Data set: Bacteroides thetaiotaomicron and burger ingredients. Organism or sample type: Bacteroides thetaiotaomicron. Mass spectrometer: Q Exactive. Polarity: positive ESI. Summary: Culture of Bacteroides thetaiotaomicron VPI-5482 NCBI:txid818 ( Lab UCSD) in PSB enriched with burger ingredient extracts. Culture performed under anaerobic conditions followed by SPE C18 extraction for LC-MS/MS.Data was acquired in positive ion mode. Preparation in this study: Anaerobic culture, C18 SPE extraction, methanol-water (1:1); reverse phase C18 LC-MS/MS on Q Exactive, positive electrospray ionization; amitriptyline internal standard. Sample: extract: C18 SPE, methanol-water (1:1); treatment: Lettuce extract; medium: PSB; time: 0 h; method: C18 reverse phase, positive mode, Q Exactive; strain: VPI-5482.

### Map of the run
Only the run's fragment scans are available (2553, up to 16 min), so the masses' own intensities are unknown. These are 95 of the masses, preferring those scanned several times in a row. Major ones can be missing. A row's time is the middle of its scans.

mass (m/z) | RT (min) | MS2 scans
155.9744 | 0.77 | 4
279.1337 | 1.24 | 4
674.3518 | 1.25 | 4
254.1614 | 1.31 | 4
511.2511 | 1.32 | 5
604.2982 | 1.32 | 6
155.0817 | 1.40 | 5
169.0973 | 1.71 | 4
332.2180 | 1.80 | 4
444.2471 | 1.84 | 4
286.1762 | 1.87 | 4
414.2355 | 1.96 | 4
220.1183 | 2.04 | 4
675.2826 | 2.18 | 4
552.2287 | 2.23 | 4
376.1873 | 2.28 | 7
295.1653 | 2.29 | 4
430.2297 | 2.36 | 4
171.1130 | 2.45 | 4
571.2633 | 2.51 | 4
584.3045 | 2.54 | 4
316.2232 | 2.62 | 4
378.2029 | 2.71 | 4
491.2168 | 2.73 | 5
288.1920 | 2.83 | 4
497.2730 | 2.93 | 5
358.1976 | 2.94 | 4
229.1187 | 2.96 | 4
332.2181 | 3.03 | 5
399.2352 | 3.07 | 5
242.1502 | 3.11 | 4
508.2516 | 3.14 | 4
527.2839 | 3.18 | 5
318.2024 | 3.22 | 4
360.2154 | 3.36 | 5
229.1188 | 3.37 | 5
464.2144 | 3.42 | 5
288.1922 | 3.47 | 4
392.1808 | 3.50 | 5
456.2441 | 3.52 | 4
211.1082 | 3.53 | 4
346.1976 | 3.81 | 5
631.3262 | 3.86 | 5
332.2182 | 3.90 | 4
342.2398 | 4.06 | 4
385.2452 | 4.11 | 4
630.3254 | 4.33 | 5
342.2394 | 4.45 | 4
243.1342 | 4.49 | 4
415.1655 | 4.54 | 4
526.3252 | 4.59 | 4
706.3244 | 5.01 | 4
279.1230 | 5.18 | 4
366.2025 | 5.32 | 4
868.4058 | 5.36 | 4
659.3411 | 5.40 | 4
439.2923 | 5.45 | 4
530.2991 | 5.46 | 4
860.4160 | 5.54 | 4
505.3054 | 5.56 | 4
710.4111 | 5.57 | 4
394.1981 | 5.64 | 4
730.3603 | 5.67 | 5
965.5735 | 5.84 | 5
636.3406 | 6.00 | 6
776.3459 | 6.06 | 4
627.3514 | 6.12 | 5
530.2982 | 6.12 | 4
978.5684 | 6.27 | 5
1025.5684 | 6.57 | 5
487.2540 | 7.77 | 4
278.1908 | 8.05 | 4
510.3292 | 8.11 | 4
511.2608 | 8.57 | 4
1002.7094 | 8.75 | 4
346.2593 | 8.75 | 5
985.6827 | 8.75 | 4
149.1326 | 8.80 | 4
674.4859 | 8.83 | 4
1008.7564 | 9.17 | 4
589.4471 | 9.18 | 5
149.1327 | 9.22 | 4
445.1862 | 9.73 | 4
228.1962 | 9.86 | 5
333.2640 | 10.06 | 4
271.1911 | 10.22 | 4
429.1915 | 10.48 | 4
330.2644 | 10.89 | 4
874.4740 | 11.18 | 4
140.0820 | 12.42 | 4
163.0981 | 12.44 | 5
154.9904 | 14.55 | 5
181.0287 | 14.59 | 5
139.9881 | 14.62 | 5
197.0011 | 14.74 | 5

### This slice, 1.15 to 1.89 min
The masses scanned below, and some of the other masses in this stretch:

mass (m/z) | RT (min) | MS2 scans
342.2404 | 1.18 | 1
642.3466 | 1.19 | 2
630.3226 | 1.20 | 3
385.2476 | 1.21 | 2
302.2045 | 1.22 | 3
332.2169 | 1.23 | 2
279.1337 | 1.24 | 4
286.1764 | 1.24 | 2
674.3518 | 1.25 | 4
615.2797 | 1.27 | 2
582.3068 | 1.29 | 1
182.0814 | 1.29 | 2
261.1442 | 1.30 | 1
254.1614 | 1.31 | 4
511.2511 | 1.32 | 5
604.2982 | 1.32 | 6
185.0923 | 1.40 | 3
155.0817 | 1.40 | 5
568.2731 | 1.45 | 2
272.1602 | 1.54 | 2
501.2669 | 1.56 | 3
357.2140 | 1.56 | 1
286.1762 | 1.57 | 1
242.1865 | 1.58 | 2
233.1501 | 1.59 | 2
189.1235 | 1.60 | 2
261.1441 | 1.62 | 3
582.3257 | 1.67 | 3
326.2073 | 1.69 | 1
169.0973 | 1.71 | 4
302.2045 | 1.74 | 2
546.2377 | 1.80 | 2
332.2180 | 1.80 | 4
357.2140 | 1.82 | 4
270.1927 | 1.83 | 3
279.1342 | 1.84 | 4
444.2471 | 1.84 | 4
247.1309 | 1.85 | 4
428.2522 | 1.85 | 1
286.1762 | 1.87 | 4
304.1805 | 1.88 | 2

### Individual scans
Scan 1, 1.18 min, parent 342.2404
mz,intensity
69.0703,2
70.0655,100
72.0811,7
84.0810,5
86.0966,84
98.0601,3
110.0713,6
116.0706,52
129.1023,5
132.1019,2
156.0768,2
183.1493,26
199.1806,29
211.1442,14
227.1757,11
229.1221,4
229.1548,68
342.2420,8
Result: Likely formula C17H31N3O4 ([M+H]+, ion C17H32N3O4+).
Possible structures for C17H31N3O4 [M+H]+ (probability): diprotin A, CCC(C)C(N)C(=O)N1CCCC1C(=O)NC(C(=O)O)C(C)CC 13% | Ile-Leu-Pro, CCC(C)C(N)C(=O)NC(CC(C)C)C(=O)N1CCCC1C(=O)O 5% | Ile-Ile-Pro, CCC(C)C(N)C(=O)NC(C(=O)N1CCCC1C(=O)O)C(C)CC 4% | not listed 78%
Annotated peaks: 342.2420 precursor | 229.1548 C11H21N2O3+ | 227.1757 C12H23N2O2+ | 211.1442 C11H19N2O2+ | 199.1806 C11H23N2O+ | 183.1493 C10H19N2O+ | 129.1023 C6H13N2O+ | 116.0706 C5H10NO2+ | 110.0713 C5H8N3+ | 86.0966 C5H12N+ | 84.0810 C5H10N+ | 72.0811 C4H10N+ | 70.0655 C4H8N+

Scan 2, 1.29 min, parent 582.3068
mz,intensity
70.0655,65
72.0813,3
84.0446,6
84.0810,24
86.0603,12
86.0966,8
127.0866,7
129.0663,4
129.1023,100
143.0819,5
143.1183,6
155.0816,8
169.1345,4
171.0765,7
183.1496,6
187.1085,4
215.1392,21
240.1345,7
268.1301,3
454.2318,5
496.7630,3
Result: Fragments with one fitting formula: 171.0765 C7H11N2O3+, 155.0816 C7H11N2O2+, 143.1183 C7H15N2O+, 143.0819 C6H11N2O2+, 129.1023 C6H13N2O+, 127.0866 C6H11N2O+, 86.0966 C5H12N+, 86.0603 C4H8NO+, 84.0810 C5H10N+, 84.0446 C4H6NO+, 70.0655 C4H8N+. Often a marker: 84.0810 (lysine or pipecolate immonium), 70.0655 (proline immonium); isomers are possible. Formula: undetermined. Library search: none.

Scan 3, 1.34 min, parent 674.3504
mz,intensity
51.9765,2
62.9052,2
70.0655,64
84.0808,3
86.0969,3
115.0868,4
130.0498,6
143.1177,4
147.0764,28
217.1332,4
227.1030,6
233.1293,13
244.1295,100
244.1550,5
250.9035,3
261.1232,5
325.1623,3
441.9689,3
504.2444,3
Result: Tentatively CC(N)C(=O)NC(C(=O)N1CCCC1C(=O)NC(Cc1ccc(O)cc1)C(=O)N1CCCC1C(=O)NC(CCC(N)=O)C(=O)O)C(C)C or a related isomer (C32H47N7O9, [M+H]+). Class: Carboxylic acids and derivatives.
Possible structures for C32H47N7O9 [M+H]+ (probability): CC(N)C(=O)NC(C(=O)N1CCCC1C(=O)NC(Cc1ccc(O)cc1)C(=O)N1CCCC1C(=O)NC(CCC(N)=O)C(=O)O)C(C)C 34% | not listed 66%
Annotated peaks: 261.1232 C14H17N2O3+ | 244.1295 C10H18N3O4+ | 233.1293 C13H17N2O2+ | 227.1030 C10H15N2O4+ | 217.1332 C13H17N2O+ | 147.0764 C5H11N2O3+ | 143.1177 C7H15N2O+ | 130.0498 C5H8NO3+ | 115.0868 C5H11N2O+ | 70.0655 C4H8N+

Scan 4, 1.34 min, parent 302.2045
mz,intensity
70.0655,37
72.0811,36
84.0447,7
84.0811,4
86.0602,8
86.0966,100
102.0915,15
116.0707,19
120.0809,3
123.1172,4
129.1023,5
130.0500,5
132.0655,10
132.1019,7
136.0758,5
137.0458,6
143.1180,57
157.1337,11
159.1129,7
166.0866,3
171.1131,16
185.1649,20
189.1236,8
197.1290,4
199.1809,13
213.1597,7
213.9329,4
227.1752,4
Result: Fragments with one fitting formula: 132.1019 C6H14NO2+, 102.0915 C5H12NO+, 86.0966 C5H12N+, 86.0602 C4H8NO+, 84.0447 C4H6NO+, 72.0811 C4H10N+, 70.0655 C4H8N+. Often a marker: 86.0966 (leucine or isoleucine immonium), 70.0655 (proline immonium); isomers are possible. Formula: undetermined. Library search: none.

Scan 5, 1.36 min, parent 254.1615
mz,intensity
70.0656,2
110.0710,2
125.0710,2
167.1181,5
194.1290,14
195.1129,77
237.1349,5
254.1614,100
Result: Tentatively Verpacamide A, NC(N)=NCCCC1NC(=O)C2CCCN2C1=O or a related isomer (C11H19N5O2, [M+H]+). Class: Carboxylic acids and derivatives.
Annotated peaks: 254.1614 precursor | 237.1349 C11H17N4O2+ | 195.1129 C10H15N2O2+ | 194.1290 C10H16N3O+ | 167.1181 C9H15N2O+

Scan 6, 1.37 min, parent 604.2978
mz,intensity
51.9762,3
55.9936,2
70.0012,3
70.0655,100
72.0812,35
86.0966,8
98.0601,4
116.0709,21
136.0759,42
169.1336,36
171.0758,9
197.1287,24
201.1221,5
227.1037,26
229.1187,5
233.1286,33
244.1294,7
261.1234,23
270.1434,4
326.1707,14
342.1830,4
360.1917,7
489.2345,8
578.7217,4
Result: Tentatively beta-casochemotide-1, CC(C)C(NC(=O)C1CCCN1C(=O)C(N)Cc1ccc(O)cc1)C(=O)NC(CCC(=O)O)C(=O)N1CCCC1C(=O)O or a related isomer (C29H41N5O9, [M+H]+). Class: Polypeptides.
Possible structures for C29H41N5O9 [M+H]+ (probability): beta-casochemotide-1, CC(C)C(NC(=O)C1CCCN1C(=O)C(N)Cc1ccc(O)cc1)C(=O)NC(CCC(=O)O)C(=O)N1CCCC1C(=O)O 45% | not listed 55%
Annotated peaks: 489.2345 C24H33N4O7+ | 360.1917 C19H26N3O4+ | 326.1707 C15H24N3O5+ | 261.1234 C14H17N2O3+ | 244.1294 C10H18N3O4+ | 233.1286 C13H17N2O2+ | 229.1187 C10H17N2O4+ | 227.1037 C10H15N2O4+ | 197.1287 C10H17N2O2+ | 171.0758 C7H11N2O3+ | 169.1336 C9H17N2O+ | 136.0759 C8H10NO+ | 116.0709 C5H10NO2+ | 98.0601 C5H8NO+ | 86.0966 C5H12N+ | 72.0812 C4H10N+ | 70.0655 C4H8N+

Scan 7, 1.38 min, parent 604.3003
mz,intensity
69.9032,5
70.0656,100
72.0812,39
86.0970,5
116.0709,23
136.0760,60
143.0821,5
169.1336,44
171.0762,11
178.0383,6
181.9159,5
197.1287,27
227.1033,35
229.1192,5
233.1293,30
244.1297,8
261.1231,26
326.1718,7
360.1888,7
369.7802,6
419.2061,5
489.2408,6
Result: Tentatively beta-casochemotide-1, CC(C)C(NC(=O)C1CCCN1C(=O)C(N)Cc1ccc(O)cc1)C(=O)NC(CCC(=O)O)C(=O)N1CCCC1C(=O)O or a related isomer (C29H41N5O9, [M+H]+). Class: Polypeptides.
Possible structures for C29H41N5O9 [M+H]+ (probability): beta-casochemotide-1, CC(C)C(NC(=O)C1CCCN1C(=O)C(N)Cc1ccc(O)cc1)C(=O)NC(CCC(=O)O)C(=O)N1CCCC1C(=O)O 44% | not listed 56%
Annotated peaks: 419.2061 C23H31O7+ | 360.1888 C14H26N5O6+ | 326.1718 C15H24N3O5+ | 261.1231 C14H17N2O3+ | 244.1297 C10H18N3O4+ | 233.1293 C13H17N2O2+ | 229.1192 C10H17N2O4+ | 227.1033 C10H15N2O4+ | 197.1287 C10H17N2O2+ | 171.0762 C7H11N2O3+ | 169.1336 C9H17N2O+ | 143.0821 C6H11N2O2+ | 136.0760 C8H10NO+ | 116.0709 C5H10NO2+ | 86.0970 C5H12N+ | 72.0812 C4H10N+ | 70.0656 C4H8N+

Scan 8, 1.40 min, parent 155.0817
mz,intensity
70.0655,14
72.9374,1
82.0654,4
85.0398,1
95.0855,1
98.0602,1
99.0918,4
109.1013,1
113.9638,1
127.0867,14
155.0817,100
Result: Likely Cyclo-prolylglycine, O=C1NCC(=O)N2CCCC12 or a close isomer (C7H10N2O2, [M+H]+).
Annotated peaks: 155.0817 precursor | 127.0867 C6H11N2O+ | 99.0918 C5H11N2+ | 98.0602 C5H8NO+ | 85.0398 C3H5N2O+ | 82.0654 C5H8N+ | 70.0655 C4H8N+

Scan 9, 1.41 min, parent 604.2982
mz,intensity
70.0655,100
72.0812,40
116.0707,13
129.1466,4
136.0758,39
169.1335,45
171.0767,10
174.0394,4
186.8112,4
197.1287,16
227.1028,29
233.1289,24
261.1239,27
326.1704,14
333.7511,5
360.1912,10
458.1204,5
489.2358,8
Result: Tentatively beta-casochemotide-1, CC(C)C(NC(=O)C1CCCN1C(=O)C(N)Cc1ccc(O)cc1)C(=O)NC(CCC(=O)O)C(=O)N1CCCC1C(=O)O or a related isomer (C29H41N5O9, [M+H]+).
Possible structures for C29H41N5O9 [M+H]+ (probability): beta-casochemotide-1, CC(C)C(NC(=O)C1CCCN1C(=O)C(N)Cc1ccc(O)cc1)C(=O)NC(CCC(=O)O)C(=O)N1CCCC1C(=O)O 44% | not listed 56%
Annotated peaks: 489.2358 C24H33N4O7+ | 360.1912 C19H26N3O4+ | 326.1704 C15H24N3O5+ | 261.1239 C14H17N2O3+ | 233.1289 C13H17N2O2+ | 227.1028 C10H15N2O4+ | 197.1287 C10H17N2O2+ | 174.0394 C6H8NO5+ | 171.0767 C7H11N2O3+ | 169.1335 C9H17N2O+ | 136.0758 C8H10NO+ | 116.0707 C5H10NO2+ | 72.0812 C4H10N+ | 70.0655 C4H8N+

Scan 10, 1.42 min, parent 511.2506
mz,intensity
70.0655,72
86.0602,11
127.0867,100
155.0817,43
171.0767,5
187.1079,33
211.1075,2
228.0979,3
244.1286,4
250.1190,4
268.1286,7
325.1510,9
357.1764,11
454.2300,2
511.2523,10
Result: Tentatively CC(NC(=O)C1CCCN1C(=O)CNC(=O)C1CC(O)CN1C(=O)C1CCCN1C(=O)CN)C(=O)O or a related isomer (C22H34N6O8, [M+H]+). Class: Polypeptides.
Annotated peaks: 511.2523 precursor | 357.1764 C15H25N4O6+ | 325.1510 C14H21N4O5+ | 250.1190 C12H16N3O3+ | 187.1079 C8H15N2O3+ | 171.0767 C7H11N2O3+ | 155.0817 C7H11N2O2+ | 127.0867 C6H11N2O+ | 86.0602 C4H8NO+ | 70.0655 C4H8N+

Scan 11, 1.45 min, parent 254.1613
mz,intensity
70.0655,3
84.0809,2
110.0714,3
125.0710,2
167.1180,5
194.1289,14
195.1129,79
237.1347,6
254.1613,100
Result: Tentatively Verpacamide A, NC(N)=NCCCC1NC(=O)C2CCCN2C1=O or a related isomer (C11H19N5O2, [M+H]+). Class: Carboxylic acids and derivatives.
Annotated peaks: 254.1613 precursor | 237.1347 C11H17N4O2+ | 195.1129 C10H15N2O2+ | 194.1289 C10H16N3O+ | 167.1180 C9H15N2O+ | 70.0655 C4H8N+

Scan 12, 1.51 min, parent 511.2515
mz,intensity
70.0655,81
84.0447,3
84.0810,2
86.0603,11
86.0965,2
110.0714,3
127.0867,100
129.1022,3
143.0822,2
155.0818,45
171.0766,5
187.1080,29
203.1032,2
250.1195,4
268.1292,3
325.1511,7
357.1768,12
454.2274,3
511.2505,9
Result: Tentatively CC(NC(=O)C1CCCN1C(=O)CNC(=O)C1CC(O)CN1C(=O)C1CCCN1C(=O)CN)C(=O)O or a related isomer (C22H34N6O8, [M+H]+). Class: Polypeptides.
Annotated peaks: 511.2505 precursor | 357.1768 C15H25N4O6+ | 325.1511 C14H21N4O5+ | 187.1080 C8H15N2O3+ | 171.0766 C7H11N2O3+ | 155.0818 C7H11N2O2+ | 127.0867 C6H11N2O+ | 86.0603 C4H8NO+ | 70.0655 C4H8N+

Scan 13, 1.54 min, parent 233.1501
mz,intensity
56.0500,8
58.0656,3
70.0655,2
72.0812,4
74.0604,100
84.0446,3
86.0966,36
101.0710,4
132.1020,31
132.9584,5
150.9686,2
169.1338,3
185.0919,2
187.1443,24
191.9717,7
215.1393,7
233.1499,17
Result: Likely formula C10H20N2O4 ([M+H]+, ion C10H21N2O4+).
Annotated peaks: 233.1499 precursor | 215.1393 C10H19N2O3+ | 187.1443 C9H19N2O2+ | 132.1020 C6H14NO2+ | 86.0966 C5H12N+ | 74.0604 C3H8NO+ | 56.0500 C3H6N+

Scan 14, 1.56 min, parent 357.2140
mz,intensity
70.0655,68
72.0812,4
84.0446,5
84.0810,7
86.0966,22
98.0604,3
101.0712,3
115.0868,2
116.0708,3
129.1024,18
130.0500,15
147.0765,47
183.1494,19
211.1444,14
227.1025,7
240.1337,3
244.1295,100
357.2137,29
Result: Likely formula C16H28N4O5 ([M+H]+, ion C16H29N4O5+).
Possible structures for C16H28N4O5 [M+H]+ (probability): Leu-Pro-Gln, CC(C)CC(N)C(=O)N1CCCC1C(=O)NC(CCC(N)=O)C(=O)O 15% | Ile-Pro-Gln, CCC(C)C(N)C(=O)N1CCCC1C(=O)NC(CCC(N)=O)C(=O)O 12% | not listed 73%
Annotated peaks: 357.2137 precursor | 244.1295 C10H18N3O4+ | 227.1025 C10H15N2O4+ | 211.1444 C11H19N2O2+ | 183.1494 C10H19N2O+ | 147.0765 C5H11N2O3+ | 130.0500 C5H8NO3+ | 129.1024 C6H13N2O+ | 86.0966 C5H12N+ | 84.0810 C5H10N+ | 84.0446 C4H6NO+ | 70.0655 C4H8N+

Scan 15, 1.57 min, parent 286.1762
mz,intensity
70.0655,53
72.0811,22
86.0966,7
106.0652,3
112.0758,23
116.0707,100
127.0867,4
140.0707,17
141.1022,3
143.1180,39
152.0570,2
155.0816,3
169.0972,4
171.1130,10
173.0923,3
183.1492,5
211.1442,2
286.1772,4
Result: Tentatively Ala-Val-Pro, CC(N)C(=O)NC(C(=O)N1CCCC1C(=O)O)C(C)C or a related isomer (C13H23N3O4, [M+H]+). Class: Carboxylic acids and derivatives.
Possible structures for C13H23N3O4 [M+H]+ (probability): Ala-Val-Pro, CC(N)C(=O)NC(C(=O)N1CCCC1C(=O)O)C(C)C 31% | Val-Ala-Pro, CC(NC(=O)C(N)C(C)C)C(=O)N1CCCC1C(=O)O 4% | CC(C)CC(N)C(=O)NCC(=O)N1CCCC1C(=O)O 4% | not listed 61%
Annotated peaks: 286.1772 precursor | 183.1492 C10H19N2O+ | 171.1130 C8H15N2O2+ | 143.1180 C7H15N2O+ | 140.0707 C7H10NO2+ | 116.0707 C5H10NO2+ | 112.0758 C6H10NO+ | 86.0966 C5H12N+ | 72.0811 C4H10N+ | 70.0655 C4H8N+

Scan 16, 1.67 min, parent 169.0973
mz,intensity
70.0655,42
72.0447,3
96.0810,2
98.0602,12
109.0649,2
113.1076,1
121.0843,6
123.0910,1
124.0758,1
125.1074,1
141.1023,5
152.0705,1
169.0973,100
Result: [M+H]+ of C8H12N2O2, probably Cyclo(-Ala-Pro), CC1N=C(O)C2CCCN2C1=O. Class: Carboxylic acids and derivatives.
Possible structures for C8H12N2O2 [M+H]+ (probability): Cyclo(-Ala-Pro), CC1N=C(O)C2CCCN2C1=O 71% | not listed 29%
Annotated peaks: 169.0973 precursor | 141.1023 C7H13N2O+ | 109.0649 C7H9O+ | 98.0602 C5H8NO+ | 96.0810 C6H10N+ | 72.0447 C3H6NO+ | 70.0655 C4H8N+ pyrrolinium (proline/pyrrolidine immonium)

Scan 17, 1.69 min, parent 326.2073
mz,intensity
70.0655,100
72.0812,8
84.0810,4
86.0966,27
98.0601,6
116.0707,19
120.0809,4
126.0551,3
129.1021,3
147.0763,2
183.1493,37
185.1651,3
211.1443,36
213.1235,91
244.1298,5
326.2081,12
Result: Tentatively Ile-Pro-Pro, CCC(C)C(N)C(=O)N1CCCC1C(=O)N1CCCC1C(=O)O or a related isomer (C16H27N3O4, [M+H]+). Class: Polypeptides.
Annotated peaks: 326.2081 precursor | 244.1298 C10H18N3O4+ | 213.1235 C10H17N2O3+ | 211.1443 C11H19N2O2+ | 183.1493 C10H19N2O+ | 116.0707 C5H10NO2+ | 98.0601 C5H8NO+ | 86.0966 C5H12N+ | 84.0810 C5H10N+ | 72.0812 C4H10N+ | 70.0655 C4H8N+

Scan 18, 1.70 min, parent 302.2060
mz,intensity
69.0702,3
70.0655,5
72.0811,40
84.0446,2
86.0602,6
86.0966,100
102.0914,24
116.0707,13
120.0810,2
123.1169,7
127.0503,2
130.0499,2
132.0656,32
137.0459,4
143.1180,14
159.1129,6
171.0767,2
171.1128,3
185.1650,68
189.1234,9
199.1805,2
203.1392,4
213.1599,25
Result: Fragments with one fitting formula: 159.1129 C7H15N2O2+, 143.1180 C7H15N2O+, 132.0656 C5H10NO3+, 123.1169 C9H15+, 116.0707 C5H10NO2+, 102.0914 C5H12NO+, 86.0966 C5H12N+, 86.0602 C4H8NO+, 72.0811 C4H10N+, 70.0655 C4H8N+. Often a marker: 86.0966 (leucine or isoleucine immonium); isomers are possible. Formula: undetermined. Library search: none.

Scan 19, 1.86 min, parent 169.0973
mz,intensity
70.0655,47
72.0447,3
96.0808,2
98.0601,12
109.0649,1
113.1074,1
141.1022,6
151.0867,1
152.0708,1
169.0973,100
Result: [M+H]+ of C8H12N2O2, probably Cyclo(-Ala-Pro), CC1N=C(O)C2CCCN2C1=O. Class: Carboxylic acids and derivatives.
Possible structures for C8H12N2O2 [M+H]+ (probability): Cyclo(-Ala-Pro), CC1N=C(O)C2CCCN2C1=O 71% | not listed 29%
Annotated peaks: 169.0973 precursor | 141.1022 C7H13N2O+ | 98.0601 C5H8NO+ | 72.0447 C3H6NO+ | 70.0655 C4H8N+ pyrrolinium (proline/pyrrolidine immonium)

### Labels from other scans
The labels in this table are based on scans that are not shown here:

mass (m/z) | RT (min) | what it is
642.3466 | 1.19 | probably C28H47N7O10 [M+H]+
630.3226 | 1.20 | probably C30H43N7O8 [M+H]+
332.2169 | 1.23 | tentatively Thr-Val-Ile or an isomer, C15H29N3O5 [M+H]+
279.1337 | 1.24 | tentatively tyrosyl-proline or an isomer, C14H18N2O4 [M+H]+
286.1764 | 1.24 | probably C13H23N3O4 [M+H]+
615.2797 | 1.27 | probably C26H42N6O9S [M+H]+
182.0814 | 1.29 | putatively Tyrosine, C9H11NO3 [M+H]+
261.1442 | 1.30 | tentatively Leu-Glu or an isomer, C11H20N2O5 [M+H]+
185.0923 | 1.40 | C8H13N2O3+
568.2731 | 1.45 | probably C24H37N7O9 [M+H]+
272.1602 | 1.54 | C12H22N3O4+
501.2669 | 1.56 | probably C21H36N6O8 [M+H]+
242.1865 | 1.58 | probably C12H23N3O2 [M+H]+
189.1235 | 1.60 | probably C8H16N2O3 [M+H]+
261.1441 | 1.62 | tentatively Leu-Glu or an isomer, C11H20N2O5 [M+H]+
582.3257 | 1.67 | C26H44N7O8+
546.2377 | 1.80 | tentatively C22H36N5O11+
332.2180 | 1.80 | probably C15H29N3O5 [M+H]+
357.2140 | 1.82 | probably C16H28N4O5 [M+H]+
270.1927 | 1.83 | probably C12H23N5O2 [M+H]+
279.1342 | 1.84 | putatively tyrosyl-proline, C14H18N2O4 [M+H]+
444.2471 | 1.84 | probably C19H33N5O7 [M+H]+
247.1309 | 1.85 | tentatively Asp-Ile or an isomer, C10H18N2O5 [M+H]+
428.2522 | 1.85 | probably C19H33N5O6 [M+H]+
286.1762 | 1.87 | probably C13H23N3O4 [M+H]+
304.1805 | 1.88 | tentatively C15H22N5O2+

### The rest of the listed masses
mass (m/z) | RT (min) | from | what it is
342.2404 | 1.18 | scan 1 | probably C17H31N3O4 [M+H]+
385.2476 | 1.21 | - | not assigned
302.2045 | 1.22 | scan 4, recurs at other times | not assigned (perhaps background, or a peak's tail)
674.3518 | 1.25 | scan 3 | tentatively CC(N)C(=O)NC(C(=O)N1CCCC1C(=O)NC(Cc1ccc(O)cc1)C(=O)N1CCCC1C(=O)NC(CCC(N)=O)C(=O)O)C(C)C or an isomer, C32H47N7O9 [M+H]+
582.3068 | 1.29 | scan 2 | not assigned
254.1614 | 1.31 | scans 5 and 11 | tentatively Verpacamide A or an isomer, C11H19N5O2 [M+H]+
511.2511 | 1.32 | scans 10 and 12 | tentatively CC(NC(=O)C1CCCN1C(=O)CNC(=O)C1CC(O)CN1C(=O)C1CCCN1C(=O)CN)C(=O)O or an isomer, C22H34N6O8 [M+H]+
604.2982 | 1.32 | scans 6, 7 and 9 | tentatively beta-casochemotide-1 or an isomer, C29H41N5O9 [M+H]+
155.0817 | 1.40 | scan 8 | likely Cyclo-prolylglycine or an isomer, C7H10N2O2 [M+H]+
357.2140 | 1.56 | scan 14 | probably C16H28N4O5 [M+H]+
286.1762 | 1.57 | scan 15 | tentatively Ala-Val-Pro or an isomer, C13H23N3O4 [M+H]+
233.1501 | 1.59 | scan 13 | probably C10H20N2O4 [M+H]+
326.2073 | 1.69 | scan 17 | tentatively Ile-Pro-Pro or an isomer, C16H27N3O4 [M+H]+
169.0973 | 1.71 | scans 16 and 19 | likely Cyclo(-Ala-Pro), C8H12N2O2 [M+H]+
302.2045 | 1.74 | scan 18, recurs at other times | not assigned (perhaps background, or a peak's tail)